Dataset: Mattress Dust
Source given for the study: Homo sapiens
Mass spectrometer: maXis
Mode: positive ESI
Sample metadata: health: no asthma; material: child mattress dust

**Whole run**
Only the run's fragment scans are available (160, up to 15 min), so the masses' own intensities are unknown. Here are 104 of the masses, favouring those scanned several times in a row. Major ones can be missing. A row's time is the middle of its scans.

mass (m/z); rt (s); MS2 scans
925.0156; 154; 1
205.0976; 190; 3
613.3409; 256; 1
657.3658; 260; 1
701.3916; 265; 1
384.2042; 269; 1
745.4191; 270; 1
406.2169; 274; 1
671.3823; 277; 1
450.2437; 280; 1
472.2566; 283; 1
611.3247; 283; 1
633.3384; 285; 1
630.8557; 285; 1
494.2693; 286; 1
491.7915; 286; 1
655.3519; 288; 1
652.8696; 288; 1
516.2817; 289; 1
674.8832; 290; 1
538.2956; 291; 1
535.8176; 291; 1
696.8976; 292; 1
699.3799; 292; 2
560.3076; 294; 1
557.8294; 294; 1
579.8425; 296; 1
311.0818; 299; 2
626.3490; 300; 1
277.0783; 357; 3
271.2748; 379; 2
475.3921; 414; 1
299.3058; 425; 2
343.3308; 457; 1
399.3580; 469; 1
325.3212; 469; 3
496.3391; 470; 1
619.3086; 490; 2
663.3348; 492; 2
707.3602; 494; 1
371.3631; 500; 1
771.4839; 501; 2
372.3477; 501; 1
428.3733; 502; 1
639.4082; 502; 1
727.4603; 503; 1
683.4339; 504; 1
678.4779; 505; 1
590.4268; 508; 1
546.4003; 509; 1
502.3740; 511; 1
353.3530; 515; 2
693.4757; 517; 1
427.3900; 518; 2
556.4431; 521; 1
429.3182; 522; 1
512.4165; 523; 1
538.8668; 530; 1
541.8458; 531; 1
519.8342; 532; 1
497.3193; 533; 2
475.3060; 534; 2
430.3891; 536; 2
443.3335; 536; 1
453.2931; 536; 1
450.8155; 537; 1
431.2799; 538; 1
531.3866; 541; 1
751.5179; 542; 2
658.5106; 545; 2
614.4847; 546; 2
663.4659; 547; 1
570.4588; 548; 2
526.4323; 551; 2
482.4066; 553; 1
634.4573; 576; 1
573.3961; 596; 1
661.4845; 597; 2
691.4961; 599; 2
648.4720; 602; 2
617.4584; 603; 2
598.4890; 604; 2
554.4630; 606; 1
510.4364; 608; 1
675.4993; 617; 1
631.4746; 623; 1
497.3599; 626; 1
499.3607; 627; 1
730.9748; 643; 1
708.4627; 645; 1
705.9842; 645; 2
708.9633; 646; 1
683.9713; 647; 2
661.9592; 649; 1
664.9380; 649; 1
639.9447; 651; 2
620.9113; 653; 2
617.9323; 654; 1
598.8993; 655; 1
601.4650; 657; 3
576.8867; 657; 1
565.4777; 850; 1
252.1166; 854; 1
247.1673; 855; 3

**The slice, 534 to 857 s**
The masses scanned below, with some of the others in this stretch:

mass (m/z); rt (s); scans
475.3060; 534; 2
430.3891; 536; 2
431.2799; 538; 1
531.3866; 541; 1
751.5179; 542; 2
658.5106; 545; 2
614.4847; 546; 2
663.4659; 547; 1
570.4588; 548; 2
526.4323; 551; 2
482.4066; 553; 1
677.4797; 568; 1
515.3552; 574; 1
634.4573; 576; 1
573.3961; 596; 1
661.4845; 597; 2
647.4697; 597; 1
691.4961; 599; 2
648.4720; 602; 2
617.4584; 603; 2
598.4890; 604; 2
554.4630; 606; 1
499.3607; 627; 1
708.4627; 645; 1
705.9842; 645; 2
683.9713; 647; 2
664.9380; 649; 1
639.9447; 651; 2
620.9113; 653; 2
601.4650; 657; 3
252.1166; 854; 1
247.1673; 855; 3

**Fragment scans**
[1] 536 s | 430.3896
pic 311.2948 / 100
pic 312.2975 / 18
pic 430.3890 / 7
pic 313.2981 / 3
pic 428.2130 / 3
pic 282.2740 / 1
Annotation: Tentatively bis(2-hydroxyethyl)-methyl-(2-octadecanoyloxyethyl)azanium, CCCCCCCCCCCCCCCCCC(=O)OCC[N+](C)(CCO)CCO or a related isomer (C25H52NO4, [M]+). Estimated probability 0.62.
Peaks:
430.3890 precursor
311.2948 C20H39O2+

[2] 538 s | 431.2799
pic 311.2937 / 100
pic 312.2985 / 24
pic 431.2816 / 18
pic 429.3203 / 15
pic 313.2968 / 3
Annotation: The ion is C26H39O5+. This scan alone may not settle the call.

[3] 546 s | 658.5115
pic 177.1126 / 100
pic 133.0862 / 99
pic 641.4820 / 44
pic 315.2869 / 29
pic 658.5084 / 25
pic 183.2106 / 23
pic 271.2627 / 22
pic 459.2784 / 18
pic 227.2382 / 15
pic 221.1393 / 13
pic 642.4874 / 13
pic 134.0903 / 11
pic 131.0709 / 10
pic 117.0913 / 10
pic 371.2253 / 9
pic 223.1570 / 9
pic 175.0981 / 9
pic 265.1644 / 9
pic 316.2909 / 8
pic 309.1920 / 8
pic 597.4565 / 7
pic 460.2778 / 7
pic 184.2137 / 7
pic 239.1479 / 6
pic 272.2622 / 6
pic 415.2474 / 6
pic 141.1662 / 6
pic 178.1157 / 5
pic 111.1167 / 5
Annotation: Tentatively C13-Alcohol-10-ethoxylate, CCCCCCCCCCCCCOCCOCCOCCOCCOCCOCCOCCOCCOCCOCCO or a related isomer (C33H68O11, [M+NH4]+). Estimated probability 0.52. Likely class: Organooxygen compounds.
Peaks:
658.5084 precursor
641.4820 C33H69O11+ (NH3 lost)
597.4565 C31H65O10+ (C2H7NO lost)
460.2778 C19H42NO11+
459.2784 C20H43O11+
371.2253 C16H35O9+
315.2869 C19H39O3+
309.1920 C14H29O7+
271.2627 C17H35O2+
265.1644 C12H25O6+
239.1479 C10H23O6+
227.2382 C15H31O+
221.1393 C10H21O5+
183.2106 C13H27+
175.0981 C8H15O4+
131.0709 C6H11O3+
117.0913 C6H13O2+
111.1167 C8H15+
Possible structures for C33H68O11 [M+NH4]+ (probability):
C13-Alcohol-10-ethoxylate, CCCCCCCCCCCCCOCCOCCOCCOCCOCCOCCOCCOCCOCCOCCO 41%
CC(C)CCCCCCCCCCOCCOCCOCCOCCOCCOCCOCCOCCOCCOCCO 4%
not listed 55%

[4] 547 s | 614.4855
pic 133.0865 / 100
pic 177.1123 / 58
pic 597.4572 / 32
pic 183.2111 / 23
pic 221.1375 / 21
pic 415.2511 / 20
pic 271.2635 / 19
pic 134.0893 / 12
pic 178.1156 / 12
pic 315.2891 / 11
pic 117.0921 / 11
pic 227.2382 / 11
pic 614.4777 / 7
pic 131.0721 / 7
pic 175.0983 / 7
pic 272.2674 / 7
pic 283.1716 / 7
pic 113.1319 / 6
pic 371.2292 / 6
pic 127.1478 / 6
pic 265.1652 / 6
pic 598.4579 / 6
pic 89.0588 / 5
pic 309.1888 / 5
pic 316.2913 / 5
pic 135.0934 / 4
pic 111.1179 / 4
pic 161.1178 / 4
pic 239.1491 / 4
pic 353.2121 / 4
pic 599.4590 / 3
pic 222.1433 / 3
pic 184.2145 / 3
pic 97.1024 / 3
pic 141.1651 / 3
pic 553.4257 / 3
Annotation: Tentatively CCCCCCCCCCCCCOCCOCCOCCOCCOCCOCCOCCOCCOCCO or a related isomer (C31H64O10, [M+NH4]+). Estimated probability 0.51.
Peaks:
614.4777 precursor
597.4572 C31H65O10+ (NH3 lost)
415.2511 C18H39O10+
371.2292 C16H35O9+
315.2891 C19H39O3+
309.1888 C14H29O7+
271.2635 C17H35O2+
265.1652 C12H25O6+
227.2382 C15H31O+
221.1375 C10H21O5+
183.2111 C13H27+
161.1178 C8H17O3+
127.1478 C9H19+
117.0921 C6H13O2+
113.1319 C8H17+
111.1179 C8H15+
89.0588 C4H9O2+
Possible structures for C31H64O10 [M+NH4]+ (probability):
CCCCCCCCCCCCCOCCOCCOCCOCCOCCOCCOCCOCCOCCO 37%
CC(C)CCCCCCCCCCOCCOCCOCCOCCOCCOCCOCCOCCOCCO 6%
CCCCCCCCCCC(C)COCCOCCOCCOCCOCCOCCOCCOCCOCCO 4%
not listed 53%

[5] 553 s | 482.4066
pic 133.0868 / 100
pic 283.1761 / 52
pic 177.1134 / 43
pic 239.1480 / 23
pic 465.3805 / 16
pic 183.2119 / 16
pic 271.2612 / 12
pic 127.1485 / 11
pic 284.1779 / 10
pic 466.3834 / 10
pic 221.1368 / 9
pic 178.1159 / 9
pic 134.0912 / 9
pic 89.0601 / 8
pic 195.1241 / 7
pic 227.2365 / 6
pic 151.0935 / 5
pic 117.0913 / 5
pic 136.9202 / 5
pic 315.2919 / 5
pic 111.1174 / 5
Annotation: Likely formula C25H52O7 ([M+NH4]+, ion C25H56NO7+). Estimated probability 0.87.
Peaks:
465.3805 C25H53O7+ (NH3 lost)
283.1761 C12H27O7+
239.1480 C10H23O6+
227.2365 C15H31O+
195.1241 C8H19O5+
183.2119 C13H27+
127.1485 C9H19+
117.0913 C6H13O2+
111.1174 C8H15+
Possible structures for C25H52O7 [M+NH4]+ (probability):
CCCCCCCCCCCCCOCCOCCOCCOCCOCCOCCO 24%
CCCCCCCCCCCC(C)OCCOCCOCCOCCOCCOCCO (in silico) 8%
not listed 68%

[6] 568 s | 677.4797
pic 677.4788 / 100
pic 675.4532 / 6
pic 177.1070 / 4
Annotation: The ion is C34H70NaO11+. Another ion of the same compound would help confirm this.

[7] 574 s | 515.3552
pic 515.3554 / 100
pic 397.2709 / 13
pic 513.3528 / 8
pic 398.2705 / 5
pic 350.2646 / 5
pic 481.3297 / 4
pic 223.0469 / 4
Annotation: Ion formula probably C26H52NaO8+. This scan alone may not settle the call.

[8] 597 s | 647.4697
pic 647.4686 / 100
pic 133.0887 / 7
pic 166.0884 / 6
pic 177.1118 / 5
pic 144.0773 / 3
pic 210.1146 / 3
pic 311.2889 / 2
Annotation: Ion formula probably C33H68NaO10+. This scan alone may not settle the call.

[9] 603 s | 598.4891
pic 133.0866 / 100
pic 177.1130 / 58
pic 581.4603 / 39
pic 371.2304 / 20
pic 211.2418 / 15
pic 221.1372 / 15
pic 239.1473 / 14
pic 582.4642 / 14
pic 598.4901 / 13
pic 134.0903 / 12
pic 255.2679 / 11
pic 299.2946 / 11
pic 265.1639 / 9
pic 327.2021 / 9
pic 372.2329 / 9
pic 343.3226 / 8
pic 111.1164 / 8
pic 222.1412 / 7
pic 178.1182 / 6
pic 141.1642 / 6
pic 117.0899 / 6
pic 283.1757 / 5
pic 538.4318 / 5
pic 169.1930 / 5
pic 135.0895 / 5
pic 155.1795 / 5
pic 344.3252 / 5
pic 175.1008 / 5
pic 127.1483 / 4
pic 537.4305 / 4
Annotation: Tentatively CCCCCCCCCCCCCCCOCCOCCOCCOCCOCCOCCOCCOCCO or a related isomer (C31H64O9, [M+NH4]+). Estimated probability 0.51. Likely class: Organooxygen compounds.
Peaks:
598.4901 precursor
581.4603 C31H65O9+ (NH3 lost)
538.4318 C28H60NO8+ (C3H8O lost)
537.4305 C29H61O8+ (C2H7NO lost)
371.2304 C16H35O9+
327.2021 C14H31O8+
299.2946 C19H39O2+
283.1757 C12H27O7+
265.1639 C12H25O6+
255.2679 C17H35O+
239.1473 C10H23O6+
211.2418 C15H31+
169.1930 C12H25+
155.1795 C11H23+
141.1642 C10H21+
127.1483 C9H19+
117.0899 C6H13O2+
111.1164 C8H15+
Possible structures for C31H64O9 [M+NH4]+ (probability):
CCCCCCCCCCCCCCCOCCOCCOCCOCCOCCOCCOCCOCCO 41%
not listed 59%

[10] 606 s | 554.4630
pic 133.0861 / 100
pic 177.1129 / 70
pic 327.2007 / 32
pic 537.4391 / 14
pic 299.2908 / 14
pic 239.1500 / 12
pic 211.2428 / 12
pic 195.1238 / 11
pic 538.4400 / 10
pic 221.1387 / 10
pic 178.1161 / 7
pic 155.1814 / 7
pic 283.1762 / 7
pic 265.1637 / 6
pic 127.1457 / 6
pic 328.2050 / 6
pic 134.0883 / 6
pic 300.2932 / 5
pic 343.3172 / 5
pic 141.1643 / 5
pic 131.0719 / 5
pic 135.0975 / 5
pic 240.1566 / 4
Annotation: Tentatively CCCCCCCCCCCCCCCOCCOCCOCCOCCOCCOCCOCCO or a related isomer (C29H60O8, [M+NH4]+). Estimated probability 0.55.
Peaks:
537.4391 C29H61O8+ (NH3 lost)
327.2007 C14H31O8+
299.2908 C19H39O2+
283.1762 C12H27O7+
265.1637 C12H25O6+
239.1500 C10H23O6+
211.2428 C15H31+
195.1238 C8H19O5+
141.1643 C10H21+
131.0719 C6H11O3+

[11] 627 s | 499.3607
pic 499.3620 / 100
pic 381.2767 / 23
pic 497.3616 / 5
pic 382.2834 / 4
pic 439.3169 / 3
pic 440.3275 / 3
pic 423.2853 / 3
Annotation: Likely formula C26H52O7 ([M+Na]+, ion C26H52NaO7+). Estimated probability 0.74. Likely class: Fatty Acyls. This scan alone may not settle the call.
Possible structures for C26H52O7 [M+Na]+ (probability):
CCCCCCCCCCCCCCCC(=O)OCCOCCOCCOCCOCCO 33%
CCCCCCCCOCCOCCOCCOCCOCCOC(=O)CCCCCCC 5%
not listed 62%

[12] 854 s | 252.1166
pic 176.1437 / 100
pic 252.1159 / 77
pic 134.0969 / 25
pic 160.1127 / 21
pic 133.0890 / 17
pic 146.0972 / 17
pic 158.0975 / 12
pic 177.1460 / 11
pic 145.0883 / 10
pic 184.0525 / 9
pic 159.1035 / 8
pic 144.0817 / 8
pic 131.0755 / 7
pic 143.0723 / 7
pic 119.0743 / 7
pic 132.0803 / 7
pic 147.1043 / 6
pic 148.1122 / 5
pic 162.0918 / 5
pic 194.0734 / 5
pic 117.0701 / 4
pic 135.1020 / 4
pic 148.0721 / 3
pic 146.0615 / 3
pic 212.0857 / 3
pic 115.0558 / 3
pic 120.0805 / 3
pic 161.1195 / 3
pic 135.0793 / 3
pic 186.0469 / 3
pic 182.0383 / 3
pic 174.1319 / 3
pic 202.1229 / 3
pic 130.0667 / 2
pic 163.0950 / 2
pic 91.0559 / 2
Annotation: Candidate ion formulas, none certain: C12H18N3OS+, score 0.41. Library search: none.

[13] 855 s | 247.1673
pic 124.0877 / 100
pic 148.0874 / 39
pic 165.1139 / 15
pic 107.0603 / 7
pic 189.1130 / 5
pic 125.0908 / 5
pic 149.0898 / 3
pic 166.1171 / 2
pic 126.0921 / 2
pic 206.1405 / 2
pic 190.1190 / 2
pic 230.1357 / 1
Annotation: Ion formula probably C12H19N6+. Estimated probability 0.74.
Peaks:
189.1130 C10H13N4+ (C2H6N2 lost)
165.1139 C8H13N4+ (C4H6N2 lost)
148.0874 C8H10N3+ (C4H9N3 lost)
124.0877 C6H10N3+
107.0603 C6H7N2+

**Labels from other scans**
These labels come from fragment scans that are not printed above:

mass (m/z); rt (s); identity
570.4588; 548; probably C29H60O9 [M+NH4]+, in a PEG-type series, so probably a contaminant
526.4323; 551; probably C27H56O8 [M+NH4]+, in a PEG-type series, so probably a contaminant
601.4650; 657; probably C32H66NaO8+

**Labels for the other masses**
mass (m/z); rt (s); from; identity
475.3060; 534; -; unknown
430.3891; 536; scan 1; tentatively bis(2-hydroxyethyl)-methyl-(2-octadecanoyloxyethyl)azanium or an isomer, C25H52NO4 [M]+, usually a lab contaminant
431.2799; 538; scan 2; probably C26H39O5+
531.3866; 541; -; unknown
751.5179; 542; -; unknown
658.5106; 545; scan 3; tentatively C13-Alcohol-10-ethoxylate or an isomer, C33H68O11 [M+NH4]+, usually a lab contaminant
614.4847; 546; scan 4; tentatively CCCCCCCCCCCCCOCCOCCOCCOCCOCCOCCOCCOCCOCCO or an isomer, C31H64O10 [M+NH4]+, usually a lab contaminant
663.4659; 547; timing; probably [M+Na]+ of the molecule that gives 658.5106 (tentatively C13-Alcohol-10-ethoxylate or an isomer), usually a lab contaminant
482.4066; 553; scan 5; probably C25H52O7 [M+NH4]+, in a PEG-type series, so probably a contaminant
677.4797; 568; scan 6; probably C34H70NaO11+
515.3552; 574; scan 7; tentatively C26H52NaO8+
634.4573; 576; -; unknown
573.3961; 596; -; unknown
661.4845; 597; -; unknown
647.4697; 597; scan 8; tentatively C33H68NaO10+
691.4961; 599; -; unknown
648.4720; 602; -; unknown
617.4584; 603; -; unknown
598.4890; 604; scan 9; tentatively CCCCCCCCCCCCCCCOCCOCCOCCOCCOCCOCCOCCOCCO or an isomer, C31H64O9 [M+NH4]+, usually a lab contaminant
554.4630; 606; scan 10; tentatively CCCCCCCCCCCCCCCOCCOCCOCCOCCOCCOCCOCCO or an isomer, C29H60O8 [M+NH4]+, usually a lab contaminant
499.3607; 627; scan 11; probably C26H52O7 [M+Na]+
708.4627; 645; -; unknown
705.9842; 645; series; likely an ethoxylated polymer, one of a series 44.026 Da apart in neutral mass
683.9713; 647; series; likely an ethoxylated polymer, one of a series 44.026 Da apart in neutral mass
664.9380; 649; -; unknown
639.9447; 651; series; likely an ethoxylated polymer, one of a series 44.026 Da apart in neutral mass
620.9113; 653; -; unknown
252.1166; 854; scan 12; unknown
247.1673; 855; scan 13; tentatively C12H19N6+

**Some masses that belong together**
- At 545 s, 2 masses probably come from one molecule, tentatively C13-Alcohol-10-ethoxylate or an isomer (C33H68O11), usually a lab contaminant: 658.5106 [M+NH4]+ and 663.4659 [M+Na]+.